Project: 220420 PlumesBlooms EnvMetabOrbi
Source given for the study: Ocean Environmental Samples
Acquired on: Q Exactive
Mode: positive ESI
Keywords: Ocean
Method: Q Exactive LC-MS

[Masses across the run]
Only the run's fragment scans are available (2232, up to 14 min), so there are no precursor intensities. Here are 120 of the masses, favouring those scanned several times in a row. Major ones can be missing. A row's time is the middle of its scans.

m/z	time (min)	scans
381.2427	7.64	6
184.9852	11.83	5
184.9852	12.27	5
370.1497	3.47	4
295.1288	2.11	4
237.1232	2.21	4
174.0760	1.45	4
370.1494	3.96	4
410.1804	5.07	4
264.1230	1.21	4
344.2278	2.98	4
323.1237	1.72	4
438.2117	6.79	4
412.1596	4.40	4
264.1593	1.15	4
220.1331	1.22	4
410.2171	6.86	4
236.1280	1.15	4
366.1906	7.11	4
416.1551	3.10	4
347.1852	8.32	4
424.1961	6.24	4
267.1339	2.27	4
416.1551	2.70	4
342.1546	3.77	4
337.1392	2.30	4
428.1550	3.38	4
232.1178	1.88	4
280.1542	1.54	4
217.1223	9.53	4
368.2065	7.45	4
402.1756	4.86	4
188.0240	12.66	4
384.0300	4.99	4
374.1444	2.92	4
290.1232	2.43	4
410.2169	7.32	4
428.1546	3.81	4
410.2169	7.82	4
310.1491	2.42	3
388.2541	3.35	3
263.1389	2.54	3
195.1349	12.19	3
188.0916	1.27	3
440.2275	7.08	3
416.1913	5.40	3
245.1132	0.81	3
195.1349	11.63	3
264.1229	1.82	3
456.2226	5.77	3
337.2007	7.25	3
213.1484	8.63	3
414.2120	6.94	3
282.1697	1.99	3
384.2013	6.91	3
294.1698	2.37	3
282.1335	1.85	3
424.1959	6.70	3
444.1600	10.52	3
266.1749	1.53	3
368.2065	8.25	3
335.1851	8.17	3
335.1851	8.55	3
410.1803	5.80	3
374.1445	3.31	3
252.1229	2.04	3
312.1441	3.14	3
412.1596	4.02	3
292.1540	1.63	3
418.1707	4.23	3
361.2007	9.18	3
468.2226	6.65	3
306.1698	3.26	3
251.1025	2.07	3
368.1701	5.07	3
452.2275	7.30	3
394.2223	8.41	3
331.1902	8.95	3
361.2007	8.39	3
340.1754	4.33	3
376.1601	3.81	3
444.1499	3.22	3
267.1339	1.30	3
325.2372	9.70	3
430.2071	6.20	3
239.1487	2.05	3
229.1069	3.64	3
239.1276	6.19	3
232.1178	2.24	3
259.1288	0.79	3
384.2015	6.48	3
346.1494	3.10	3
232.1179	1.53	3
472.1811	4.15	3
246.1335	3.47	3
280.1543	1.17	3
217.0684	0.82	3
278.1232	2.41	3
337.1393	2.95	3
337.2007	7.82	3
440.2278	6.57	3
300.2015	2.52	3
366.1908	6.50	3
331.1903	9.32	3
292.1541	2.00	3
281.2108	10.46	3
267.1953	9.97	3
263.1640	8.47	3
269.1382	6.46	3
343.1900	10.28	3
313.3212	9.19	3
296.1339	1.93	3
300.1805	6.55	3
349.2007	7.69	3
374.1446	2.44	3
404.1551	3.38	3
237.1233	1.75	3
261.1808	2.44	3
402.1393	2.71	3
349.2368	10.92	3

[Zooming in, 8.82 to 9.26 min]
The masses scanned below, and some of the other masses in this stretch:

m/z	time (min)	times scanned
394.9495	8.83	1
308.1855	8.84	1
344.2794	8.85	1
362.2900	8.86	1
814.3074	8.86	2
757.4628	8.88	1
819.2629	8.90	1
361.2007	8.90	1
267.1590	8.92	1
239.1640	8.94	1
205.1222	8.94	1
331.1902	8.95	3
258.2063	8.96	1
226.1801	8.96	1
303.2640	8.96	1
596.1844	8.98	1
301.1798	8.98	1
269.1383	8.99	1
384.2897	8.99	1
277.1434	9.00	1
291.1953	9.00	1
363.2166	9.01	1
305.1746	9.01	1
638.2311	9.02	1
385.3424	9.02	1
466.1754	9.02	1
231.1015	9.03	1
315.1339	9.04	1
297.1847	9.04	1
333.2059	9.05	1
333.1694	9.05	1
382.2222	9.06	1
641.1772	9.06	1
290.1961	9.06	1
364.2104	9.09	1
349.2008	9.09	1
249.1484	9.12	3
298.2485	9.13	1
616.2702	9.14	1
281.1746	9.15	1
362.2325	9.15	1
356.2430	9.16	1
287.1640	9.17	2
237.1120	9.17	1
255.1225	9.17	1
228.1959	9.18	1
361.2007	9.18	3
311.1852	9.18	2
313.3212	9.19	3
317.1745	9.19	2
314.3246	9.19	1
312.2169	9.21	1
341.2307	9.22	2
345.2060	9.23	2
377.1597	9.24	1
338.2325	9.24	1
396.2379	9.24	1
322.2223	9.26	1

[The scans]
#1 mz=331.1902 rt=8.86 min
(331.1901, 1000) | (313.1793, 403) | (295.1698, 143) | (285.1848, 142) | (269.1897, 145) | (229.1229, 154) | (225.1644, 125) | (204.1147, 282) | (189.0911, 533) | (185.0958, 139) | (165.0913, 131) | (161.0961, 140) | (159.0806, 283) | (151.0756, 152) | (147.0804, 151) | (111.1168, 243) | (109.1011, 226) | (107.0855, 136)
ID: Ion formula C20H27O4+; adduct and structure open. Confidence 1.00.
Peaks:
- 107.0855 C8H11+
- 109.1011 C8H13+
- 111.1168 C8H15+
- 147.0804 C10H11O+
- 151.0756 C9H11O2+
- 159.0806 C11H11O+
- 161.0961 C11H13O+
- 165.0913 C10H13O2+
- 185.0958 C13H13O+
- 189.0911 C12H13O2+
- 204.1147 C13H16O2+•
- 225.1644 C17H21+
- 229.1229 C15H17O2+
- 269.1897 C19H25O+
- 285.1848 C19H25O2+
- 295.1698 C20H23O2+
- 313.1793 C20H25O3+
- 331.1901 precursor

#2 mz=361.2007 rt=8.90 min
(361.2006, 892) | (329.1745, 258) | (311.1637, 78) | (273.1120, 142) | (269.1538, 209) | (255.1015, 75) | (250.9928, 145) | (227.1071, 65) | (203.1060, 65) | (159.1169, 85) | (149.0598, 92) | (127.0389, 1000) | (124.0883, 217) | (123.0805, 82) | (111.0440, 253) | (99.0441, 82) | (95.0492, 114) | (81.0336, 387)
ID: Ion formula C21H29O5+; adduct and structure open. Confidence 0.98.
Peaks:
- 81.0336 C5H5O+
- 95.0492 C6H7O+
- 99.0441 C5H7O2+
- 111.0440 C6H7O2+
- 123.0805 C8H11O+
- 127.0389 C6H7O3+
- 149.0598 C9H9O2+
- 159.1169 C12H15+
- 203.1060 C13H15O2+
- 227.1071 C15H15O2+
- 269.1538 C18H21O2+
- 273.1120 C16H17O4+
- 311.1637 C20H23O3+
- 329.1745 C20H25O4+
- 361.2006 precursor

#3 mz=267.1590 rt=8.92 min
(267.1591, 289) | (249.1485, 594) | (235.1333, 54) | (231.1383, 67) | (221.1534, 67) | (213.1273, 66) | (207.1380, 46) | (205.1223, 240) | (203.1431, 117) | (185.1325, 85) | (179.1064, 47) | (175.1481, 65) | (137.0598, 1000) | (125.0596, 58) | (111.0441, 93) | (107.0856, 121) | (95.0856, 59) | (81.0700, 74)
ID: Ion formula C15H23O4+; adduct and structure open. Confidence 1.00.
Peaks:
- 81.0700 C6H9+
- 95.0856 C7H11+
- 107.0856 C8H11+
- 111.0441 C6H7O2+
- 125.0596 C7H9O2+
- 137.0598 C8H9O2+
- 175.1481 C13H19+
- 179.1064 C11H15O2+
- 185.1325 C14H17+
- 203.1431 C14H19O+
- 205.1223 C13H17O2+
- 207.1380 C13H19O2+
- 213.1273 C15H17O+
- 221.1534 C14H21O2+
- 231.1383 C15H19O2+
- 235.1333 C14H19O3+
- 249.1485 C15H21O3+
- 267.1591 precursor

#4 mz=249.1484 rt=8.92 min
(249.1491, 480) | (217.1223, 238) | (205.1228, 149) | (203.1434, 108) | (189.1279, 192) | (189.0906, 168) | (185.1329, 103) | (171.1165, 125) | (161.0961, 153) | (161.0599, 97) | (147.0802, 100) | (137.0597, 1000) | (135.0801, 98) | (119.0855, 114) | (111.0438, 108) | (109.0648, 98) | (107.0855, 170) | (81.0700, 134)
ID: Ion formula C15H21O3+; adduct and structure open. Confidence 1.00.
Peaks:
- 81.0700 C6H9+
- 107.0855 C8H11+
- 109.0648 C7H9O+
- 111.0438 C6H7O2+
- 119.0855 C9H11+
- 135.0801 C9H11O+
- 137.0597 C8H9O2+
- 147.0802 C10H11O+
- 161.0599 C10H9O2+
- 161.0961 C11H13O+
- 171.1165 C13H15+
- 185.1329 C14H17+
- 189.0906 C12H13O2+
- 189.1279 C13H17O+
- 203.1434 C14H19O+
- 205.1228 C13H17O2+
- 217.1223 C14H17O2+
- 249.1491 precursor

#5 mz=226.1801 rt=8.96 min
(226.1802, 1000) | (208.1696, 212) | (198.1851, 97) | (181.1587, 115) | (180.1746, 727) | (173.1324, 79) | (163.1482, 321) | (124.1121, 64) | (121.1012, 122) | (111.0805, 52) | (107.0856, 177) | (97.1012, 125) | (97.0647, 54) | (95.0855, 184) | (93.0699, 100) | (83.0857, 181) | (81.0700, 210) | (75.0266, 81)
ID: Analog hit: Brassylic acid | O=C(O)CCCCCCCCCCCC(=O)O | [M+H-H2O]+ | delta -0.9840 | +HN -O. That gives C13H24NO2+. The scaffold is a hypothesis.
Peaks:
- 81.0700 C6H9+
- 83.0857 C6H11+
- 93.0699 C7H9+
- 95.0855 C7H11+
- 97.0647 C6H9O+
- 97.1012 C7H13+
- 107.0856 C8H11+
- 111.0805 C7H11O+
- 121.1012 C9H13+
- 124.1121 C8H14N+
- 163.1482 C12H19+
- 173.1324 C13H17+
- 180.1746 C12H22N+
- 181.1587 C12H21O+
- 208.1696 C13H22NO+
- 226.1802 precursor

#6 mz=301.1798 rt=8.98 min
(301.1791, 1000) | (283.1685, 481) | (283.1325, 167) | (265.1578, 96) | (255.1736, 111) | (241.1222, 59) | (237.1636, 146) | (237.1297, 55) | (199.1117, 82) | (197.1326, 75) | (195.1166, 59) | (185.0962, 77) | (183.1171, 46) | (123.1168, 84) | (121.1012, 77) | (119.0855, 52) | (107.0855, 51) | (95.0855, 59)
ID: Ion formula C19H25O3+; adduct and structure open. Confidence 1.00.
Peaks:
- 95.0855 C7H11+
- 107.0855 C8H11+
- 119.0855 C9H11+
- 121.1012 C9H13+
- 123.1168 C9H15+
- 183.1171 C14H15+
- 185.0962 C13H13O+
- 195.1166 C15H15+
- 197.1326 C15H17+
- 199.1117 C14H15O+
- 237.1636 C18H21+
- 241.1222 C16H17O2+
- 255.1736 C18H23O+
- 265.1578 C19H21O+
- 283.1685 C19H23O2+
- 301.1791 precursor

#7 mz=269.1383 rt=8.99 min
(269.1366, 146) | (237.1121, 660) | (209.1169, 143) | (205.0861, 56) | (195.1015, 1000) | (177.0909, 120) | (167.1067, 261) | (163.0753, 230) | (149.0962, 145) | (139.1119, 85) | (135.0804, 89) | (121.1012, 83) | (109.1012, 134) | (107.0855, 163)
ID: Likely formula C14H20O5 ([M+H]+, ion C14H21O5+). Confidence 0.97.
Peaks:
- 107.0855 C8H11+
- 109.1012 C8H13+
- 121.1012 C9H13+
- 135.0804 C9H11O+
- 139.1119 C9H15O+
- 149.0962 C10H13O+
- 163.0753 C10H11O2+
- 167.1067 C10H15O2+
- 177.0909 C11H13O2+
- 195.1015 C11H15O3+
- 205.0861 C12H13O3+
- 209.1169 C12H17O3+
- 237.1121 C13H17O4+
- 269.1366 precursor

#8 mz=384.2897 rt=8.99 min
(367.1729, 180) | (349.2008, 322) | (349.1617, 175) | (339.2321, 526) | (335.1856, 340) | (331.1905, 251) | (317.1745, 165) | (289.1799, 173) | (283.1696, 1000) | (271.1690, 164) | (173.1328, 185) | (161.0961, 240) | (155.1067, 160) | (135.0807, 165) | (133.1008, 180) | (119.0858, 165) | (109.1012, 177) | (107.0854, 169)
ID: Neutral losses: C2H7N to 339.2321. By mass alone: 173.1328 C13H17+, 155.1067 C9H15O2+, 135.0807 C9H11O+, 133.1008 C10H13+, 119.0858 C9H11+, 109.1012 C8H13+, 107.0854 C8H11+.

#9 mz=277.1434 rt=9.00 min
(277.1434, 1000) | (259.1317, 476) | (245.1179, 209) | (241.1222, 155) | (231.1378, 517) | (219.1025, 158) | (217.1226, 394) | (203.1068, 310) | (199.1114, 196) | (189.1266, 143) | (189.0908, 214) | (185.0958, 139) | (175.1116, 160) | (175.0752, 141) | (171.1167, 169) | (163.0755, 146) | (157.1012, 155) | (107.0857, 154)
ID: Ion formula C16H21O4+; adduct and structure open. Confidence 1.00.
Peaks:
- 107.0857 C8H11+
- 157.1012 C12H13+
- 163.0755 C10H11O2+
- 171.1167 C13H15+
- 175.0752 C11H11O2+
- 175.1116 C12H15O+
- 185.0958 C13H13O+
- 189.0908 C12H13O2+
- 189.1266 C13H17O+
- 199.1114 C14H15O+
- 203.1068 C13H15O2+
- 217.1226 C14H17O2+
- 219.1025 C13H15O3+
- 231.1378 C15H19O2+
- 241.1222 C16H17O2+
- 245.1179 C15H17O3+
- 277.1434 precursor

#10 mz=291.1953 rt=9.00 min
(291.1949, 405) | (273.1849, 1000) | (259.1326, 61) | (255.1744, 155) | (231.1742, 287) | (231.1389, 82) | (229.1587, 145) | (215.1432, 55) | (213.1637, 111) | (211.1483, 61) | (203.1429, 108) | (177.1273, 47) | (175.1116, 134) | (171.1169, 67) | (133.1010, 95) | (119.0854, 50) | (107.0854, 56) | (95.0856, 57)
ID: Likely formula C18H26O3 ([M+H]+, ion C18H27O3+). Confidence 0.97.
Peaks:
- 95.0856 C7H11+
- 107.0854 C8H11+
- 119.0854 C9H11+
- 133.1010 C10H13+
- 171.1169 C13H15+
- 175.1116 C12H15O+
- 177.1273 C12H17O+
- 203.1429 C14H19O+
- 211.1483 C16H19+
- 213.1637 C16H21+
- 215.1432 C15H19O+
- 229.1587 C16H21O+
- 231.1389 C15H19O2+
- 231.1742 C16H23O+
- 255.1744 C18H23O+
- 273.1849 C18H25O2+
- 291.1949 precursor

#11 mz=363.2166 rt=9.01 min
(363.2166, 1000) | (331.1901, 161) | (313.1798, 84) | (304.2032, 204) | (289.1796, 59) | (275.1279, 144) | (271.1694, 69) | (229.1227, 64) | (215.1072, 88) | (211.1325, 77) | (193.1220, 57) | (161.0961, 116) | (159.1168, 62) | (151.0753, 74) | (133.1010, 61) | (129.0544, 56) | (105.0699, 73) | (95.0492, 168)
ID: Likely formula C21H30O5 ([M+H]+, ion C21H31O5+). Confidence 0.89.
Peaks:
- 95.0492 C6H7O+
- 105.0699 C8H9+
- 129.0544 C6H9O3+
- 133.1010 C10H13+
- 151.0753 C9H11O2+
- 159.1168 C12H15+
- 161.0961 C11H13O+
- 193.1220 C12H17O2+
- 211.1325 C12H19O3+
- 215.1072 C14H15O2+
- 229.1227 C15H17O2+
- 271.1694 C18H23O2+
- 275.1279 C16H19O4+
- 289.1796 C18H25O3+
- 304.2032 C19H28O3+•
- 313.1798 C20H25O3+
- 331.1901 C20H27O4+
- 363.2166 precursor

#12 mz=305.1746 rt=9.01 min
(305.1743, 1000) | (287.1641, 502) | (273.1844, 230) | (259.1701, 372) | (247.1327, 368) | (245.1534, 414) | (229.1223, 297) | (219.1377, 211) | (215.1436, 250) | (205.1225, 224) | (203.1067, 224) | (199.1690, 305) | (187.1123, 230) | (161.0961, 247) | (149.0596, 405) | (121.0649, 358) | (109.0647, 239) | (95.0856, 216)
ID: Ion formula C18H25O4+; adduct and structure open. Confidence 0.98.
Peaks:
- 95.0856 C7H11+
- 109.0647 C7H9O+
- 121.0649 C8H9O+
- 149.0596 C9H9O2+
- 161.0961 C11H13O+
- 187.1123 C13H15O+
- 203.1067 C13H15O2+
- 205.1225 C13H17O2+
- 215.1436 C15H19O+
- 219.1377 C14H19O2+
- 229.1223 C15H17O2+
- 245.1534 C16H21O2+
- 247.1327 C15H19O3+
- 259.1701 C17H23O2+
- 287.1641 C18H23O3+
- 305.1743 precursor

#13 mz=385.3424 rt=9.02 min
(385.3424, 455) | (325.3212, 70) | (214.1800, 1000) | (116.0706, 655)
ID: Likely formula C22H44N2O3 ([M+H]+, ion C22H45N2O3+). Confidence 0.99.
Peaks:
- 116.0706 C5H10NO2+
- 214.1800 C12H24NO2+
- 325.3212 C20H41N2O+
- 385.3424 precursor

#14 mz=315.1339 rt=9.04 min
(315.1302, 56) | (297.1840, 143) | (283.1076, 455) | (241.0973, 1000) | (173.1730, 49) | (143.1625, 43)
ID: Likely formula C17H18N2O4 ([M+H]+, ion C17H19N2O4+). Confidence 0.90.
Peaks:
- 241.0973 C14H13N2O2+
- 283.1076 C16H15N2O3+
- 315.1302 precursor

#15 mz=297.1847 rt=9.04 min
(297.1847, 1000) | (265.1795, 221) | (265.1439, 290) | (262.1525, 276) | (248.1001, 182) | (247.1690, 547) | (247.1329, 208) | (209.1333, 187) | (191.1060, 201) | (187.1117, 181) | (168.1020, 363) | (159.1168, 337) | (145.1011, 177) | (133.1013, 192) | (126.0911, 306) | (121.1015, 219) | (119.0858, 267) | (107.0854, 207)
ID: Ion formula C20H25O2+; adduct and structure open. Confidence 1.00.
Peaks:
- 107.0854 C8H11+
- 119.0858 C9H11+
- 121.1015 C9H13+
- 133.1013 C10H13+
- 145.1011 C11H13+
- 159.1168 C12H15+
- 187.1117 C13H15O+
- 191.1060 C12H15O2+
- 209.1333 C16H17+
- 247.1690 C16H23O2+
- 297.1847 precursor

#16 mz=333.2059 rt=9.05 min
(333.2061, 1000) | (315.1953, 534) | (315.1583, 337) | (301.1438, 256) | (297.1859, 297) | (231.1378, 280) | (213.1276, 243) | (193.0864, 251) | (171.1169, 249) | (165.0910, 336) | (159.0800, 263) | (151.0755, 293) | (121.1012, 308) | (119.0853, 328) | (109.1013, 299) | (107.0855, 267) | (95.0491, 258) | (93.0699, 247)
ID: Ion formula C20H29O4+; adduct and structure open. Confidence 1.00.
Peaks:
- 93.0699 C7H9+
- 95.0491 C6H7O+
- 107.0855 C8H11+
- 109.1013 C8H13+
- 119.0853 C9H11+
- 121.1012 C9H13+
- 151.0755 C9H11O2+
- 159.0800 C11H11O+
- 165.0910 C10H13O2+
- 171.1169 C13H15+
- 193.0864 C11H13O3+
- 213.1276 C15H17O+
- 231.1378 C15H19O2+
- 297.1859 C20H25O2+
- 315.1953 C20H27O3+
- 333.2061 precursor

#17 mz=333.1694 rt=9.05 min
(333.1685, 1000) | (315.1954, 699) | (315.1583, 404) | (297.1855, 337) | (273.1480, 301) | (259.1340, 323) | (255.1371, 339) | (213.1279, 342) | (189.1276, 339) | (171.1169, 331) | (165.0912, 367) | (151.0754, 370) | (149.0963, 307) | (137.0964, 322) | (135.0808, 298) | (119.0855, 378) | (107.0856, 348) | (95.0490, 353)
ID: Ion formula C19H25O5+; adduct and structure open. Confidence 0.97.
Peaks:
- 95.0490 C6H7O+
- 107.0856 C8H11+
- 119.0855 C9H11+
- 135.0808 C9H11O+
- 137.0964 C9H13O+
- 149.0963 C10H13O+
- 151.0754 C9H11O2+
- 165.0912 C10H13O2+
- 171.1169 C13H15+
- 189.1276 C13H17O+
- 213.1279 C15H17O+
- 255.1371 C17H19O2+
- 273.1480 C17H21O3+
- 315.1583 C19H23O4+
- 333.1685 precursor

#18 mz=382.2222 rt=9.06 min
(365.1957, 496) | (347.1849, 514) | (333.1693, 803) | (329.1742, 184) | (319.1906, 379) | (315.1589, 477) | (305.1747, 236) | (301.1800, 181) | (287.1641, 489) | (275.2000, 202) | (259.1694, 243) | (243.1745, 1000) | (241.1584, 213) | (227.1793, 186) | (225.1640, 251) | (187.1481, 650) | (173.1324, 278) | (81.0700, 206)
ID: Likely formula C20H28O6 ([M+NH4]+, ion C20H32NO6+). Confidence 0.98.
Peaks:
- 81.0700 C6H9+
- 173.1324 C13H17+
- 187.1481 C14H19+
- 225.1640 C17H21+
- 227.1793 C17H23+
- 241.1584 C17H21O+
- 243.1745 C17H23O+
- 259.1694 C17H23O2+
- 275.2000 C18H27O2+
- 287.1641 C18H23O3+
- 301.1800 C19H25O3+
- 305.1747 C18H25O4+
- 315.1589 C19H23O4+
- 319.1906 C19H27O4+
- 329.1742 C20H25O4+
- 333.1693 C19H25O5+
- 347.1849 C20H27O5+
- 365.1957 C20H29O6+

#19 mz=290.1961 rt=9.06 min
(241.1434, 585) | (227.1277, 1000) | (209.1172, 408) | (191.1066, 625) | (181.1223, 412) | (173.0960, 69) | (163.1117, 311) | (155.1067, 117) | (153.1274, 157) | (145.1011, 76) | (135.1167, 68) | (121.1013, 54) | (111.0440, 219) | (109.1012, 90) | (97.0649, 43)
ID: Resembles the [M+NH4]+ spectrum of 4-Oxododecanedioic acid (O=C(O)CCCCCCCC(=O)CCC(=O)O, m/z 262.1649); the precursor differs by +C2H4. Formula C14H24O5, [M+NH4]+. Treat the relationship as a lead only.
Peaks:
- 97.0649 C6H9O+
- 109.1012 C8H13+
- 111.0440 C6H7O2+
- 121.1013 C9H13+
- 135.1167 C10H15+
- 145.1011 C11H13+
- 153.1274 C10H17O+
- 163.1117 C11H15O+
- 173.0960 C12H13O+
- 181.1223 C11H17O2+
- 191.1066 C12H15O2+
- 209.1172 C12H17O3+
- 227.1277 C12H19O4+

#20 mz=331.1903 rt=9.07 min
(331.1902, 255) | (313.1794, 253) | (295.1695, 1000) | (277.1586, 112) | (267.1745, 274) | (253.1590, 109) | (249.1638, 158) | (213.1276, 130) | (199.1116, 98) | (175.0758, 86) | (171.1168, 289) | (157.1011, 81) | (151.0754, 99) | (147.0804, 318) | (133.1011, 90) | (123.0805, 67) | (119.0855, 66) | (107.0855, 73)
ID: Level 3: related to the [M+H-H2O]+ ion of 5,9-dimethyltetracyclo[11.2.1.0,.0,]hexadecane-5,14-dicarboxylic acid, CC1(C(=O)O)CCCC2(C)C3CCC4CC3(CCC12)CC4C(=O)O, with +O -H2 (+13.9793 Da). Ion formula C20H27O4+. The scaffold is a hypothesis.
Peaks:
- 107.0855 C8H11+
- 119.0855 C9H11+
- 133.1011 C10H13+
- 147.0804 C10H11O+
- 151.0754 C9H11O2+
- 157.1011 C12H13+
- 171.1168 C13H15+
- 199.1116 C14H15O+
- 213.1276 C15H17O+
- 253.1590 C18H21O+
- 267.1745 C19H23O+
- 277.1586 C20H21O+
- 295.1695 C20H23O2+
- 313.1794 C20H25O3+
- 331.1902 precursor

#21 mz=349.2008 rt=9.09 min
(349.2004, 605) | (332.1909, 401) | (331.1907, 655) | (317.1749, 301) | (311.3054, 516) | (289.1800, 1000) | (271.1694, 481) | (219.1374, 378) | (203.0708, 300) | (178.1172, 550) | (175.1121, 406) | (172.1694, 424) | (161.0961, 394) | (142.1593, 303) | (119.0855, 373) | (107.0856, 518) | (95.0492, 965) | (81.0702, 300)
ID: Likely formula C20H28O5 ([M+H]+, ion C20H29O5+). Confidence 0.91.
Peaks:
- 81.0702 C6H9+
- 95.0492 C6H7O+
- 107.0856 C8H11+
- 119.0855 C9H11+
- 161.0961 C11H13O+
- 175.1121 C12H15O+
- 203.0708 C12H11O3+
- 219.1374 C14H19O2+
- 271.1694 C18H23O2+
- 289.1800 C18H25O3+
- 317.1749 C19H25O4+
- 331.1907 C20H27O4+
- 349.2004 precursor

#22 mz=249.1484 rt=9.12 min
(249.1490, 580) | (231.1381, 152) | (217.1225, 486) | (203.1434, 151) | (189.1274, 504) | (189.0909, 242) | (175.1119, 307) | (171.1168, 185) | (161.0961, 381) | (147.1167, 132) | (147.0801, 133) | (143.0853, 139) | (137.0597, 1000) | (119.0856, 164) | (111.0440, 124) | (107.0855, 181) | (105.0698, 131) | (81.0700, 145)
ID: Ion formula C15H21O3+; adduct and structure open. Confidence 1.00.
Peaks:
- 81.0700 C6H9+
- 105.0698 C8H9+
- 107.0855 C8H11+
- 111.0440 C6H7O2+
- 119.0856 C9H11+
- 137.0597 C8H9O2+
- 143.0853 C11H11+
- 147.0801 C10H11O+
- 147.1167 C11H15+
- 161.0961 C11H13O+
- 171.1168 C13H15+
- 175.1119 C12H15O+
- 189.0909 C12H13O2+
- 189.1274 C13H17O+
- 203.1434 C14H19O+
- 217.1225 C14H17O2+
- 231.1381 C15H19O2+
- 249.1490 precursor

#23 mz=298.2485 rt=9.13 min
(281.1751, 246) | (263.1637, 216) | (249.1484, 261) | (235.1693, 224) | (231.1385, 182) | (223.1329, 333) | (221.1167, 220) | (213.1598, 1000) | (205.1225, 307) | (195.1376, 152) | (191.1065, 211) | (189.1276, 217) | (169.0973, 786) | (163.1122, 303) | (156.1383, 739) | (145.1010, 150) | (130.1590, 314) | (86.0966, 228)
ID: By mass alone: 169.0973 C8H13N2O2+, 156.1383 C9H18NO+, 130.1590 C8H20N+, 86.0966 C5H12N+. Commonly read as 86.0966 (leucine or isoleucine immonium), though other structures fit. Tentative formulas, best first: C16H32N3O2+, score 0.17.

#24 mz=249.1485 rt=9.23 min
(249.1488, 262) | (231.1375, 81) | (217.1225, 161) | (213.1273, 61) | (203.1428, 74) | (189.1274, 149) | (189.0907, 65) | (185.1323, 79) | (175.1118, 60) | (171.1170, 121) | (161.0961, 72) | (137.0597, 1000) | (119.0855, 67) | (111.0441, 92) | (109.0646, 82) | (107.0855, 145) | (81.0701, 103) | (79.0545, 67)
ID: Ion formula C15H21O3+; adduct and structure open. Confidence 1.00.
Peaks:
- 79.0545 C6H7+
- 81.0701 C6H9+
- 107.0855 C8H11+
- 109.0646 C7H9O+
- 111.0441 C6H7O2+
- 119.0855 C9H11+
- 137.0597 C8H9O2+
- 161.0961 C11H13O+
- 171.1170 C13H15+
- 175.1118 C12H15O+
- 185.1323 C14H17+
- 189.0907 C12H13O2+
- 189.1274 C13H17O+
- 203.1428 C14H19O+
- 213.1273 C15H17O+
- 217.1225 C14H17O2+
- 231.1375 C15H19O2+
- 249.1488 precursor

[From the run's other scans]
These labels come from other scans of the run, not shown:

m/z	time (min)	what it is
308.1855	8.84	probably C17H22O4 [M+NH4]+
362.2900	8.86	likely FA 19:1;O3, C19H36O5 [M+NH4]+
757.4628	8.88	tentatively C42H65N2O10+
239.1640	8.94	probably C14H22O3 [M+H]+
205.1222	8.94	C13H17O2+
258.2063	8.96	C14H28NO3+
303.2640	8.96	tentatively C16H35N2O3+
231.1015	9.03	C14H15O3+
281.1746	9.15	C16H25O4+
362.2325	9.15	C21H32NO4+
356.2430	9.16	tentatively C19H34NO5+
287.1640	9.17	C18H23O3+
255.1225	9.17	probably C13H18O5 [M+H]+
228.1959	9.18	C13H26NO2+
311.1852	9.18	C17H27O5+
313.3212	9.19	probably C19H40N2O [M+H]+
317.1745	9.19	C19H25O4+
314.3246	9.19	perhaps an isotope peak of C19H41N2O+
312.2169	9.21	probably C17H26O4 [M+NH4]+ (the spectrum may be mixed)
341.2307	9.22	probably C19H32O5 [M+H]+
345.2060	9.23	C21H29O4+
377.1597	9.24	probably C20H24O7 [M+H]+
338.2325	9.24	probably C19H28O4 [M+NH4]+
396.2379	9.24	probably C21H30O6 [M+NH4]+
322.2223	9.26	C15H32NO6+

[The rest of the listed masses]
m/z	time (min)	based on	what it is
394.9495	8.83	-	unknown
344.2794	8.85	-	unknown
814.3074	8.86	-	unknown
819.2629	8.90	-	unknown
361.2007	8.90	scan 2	C21H29O5+
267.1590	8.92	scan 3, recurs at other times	C15H23O4+ (perhaps background, or a peak's tail)
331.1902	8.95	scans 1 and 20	C20H27O4+
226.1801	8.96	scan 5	C13H24NO2+
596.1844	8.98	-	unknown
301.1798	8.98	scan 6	C19H25O3+
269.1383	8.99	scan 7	probably C14H20O5 [M+H]+
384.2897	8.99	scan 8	unknown
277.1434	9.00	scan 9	C16H21O4+
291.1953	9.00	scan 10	probably C18H26O3 [M+H]+
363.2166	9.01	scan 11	probably C21H30O5 [M+H]+
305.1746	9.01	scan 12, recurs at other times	C18H25O4+ (perhaps background, or a peak's tail)
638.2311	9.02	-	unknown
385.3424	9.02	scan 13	probably C22H44N2O3 [M+H]+
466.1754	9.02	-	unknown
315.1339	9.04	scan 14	probably C17H18N2O4 [M+H]+
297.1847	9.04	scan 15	C20H25O2+
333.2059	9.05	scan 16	C20H29O4+
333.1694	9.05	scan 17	C19H25O5+
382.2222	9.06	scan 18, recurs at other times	probably C20H28O6 [M+NH4]+ (perhaps background, or a peak's tail)
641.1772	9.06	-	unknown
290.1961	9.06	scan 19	probably C14H24O5 [M+NH4]+
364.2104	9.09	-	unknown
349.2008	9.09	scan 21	probably C20H28O5 [M+H]+
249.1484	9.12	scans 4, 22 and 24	C15H21O3+
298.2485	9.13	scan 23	unknown
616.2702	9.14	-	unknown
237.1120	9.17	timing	probably [M+H-H2O]+ of the molecule that gives 255.1225 (C13H18O5)
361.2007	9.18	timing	probably [M+H-H2O]+ of the molecule that gives 396.2379 (C21H30O6)

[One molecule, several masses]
- At 9.17 min, 2 masses probably come from one molecule, C13H18O5: 255.1225 [M+H]+ and 237.1120 [M+H-H2O]+.
- At 9.24 min, 2 masses probably come from one molecule, C21H30O6: 396.2379 [M+NH4]+ and 361.2007 [M+H-H2O]+.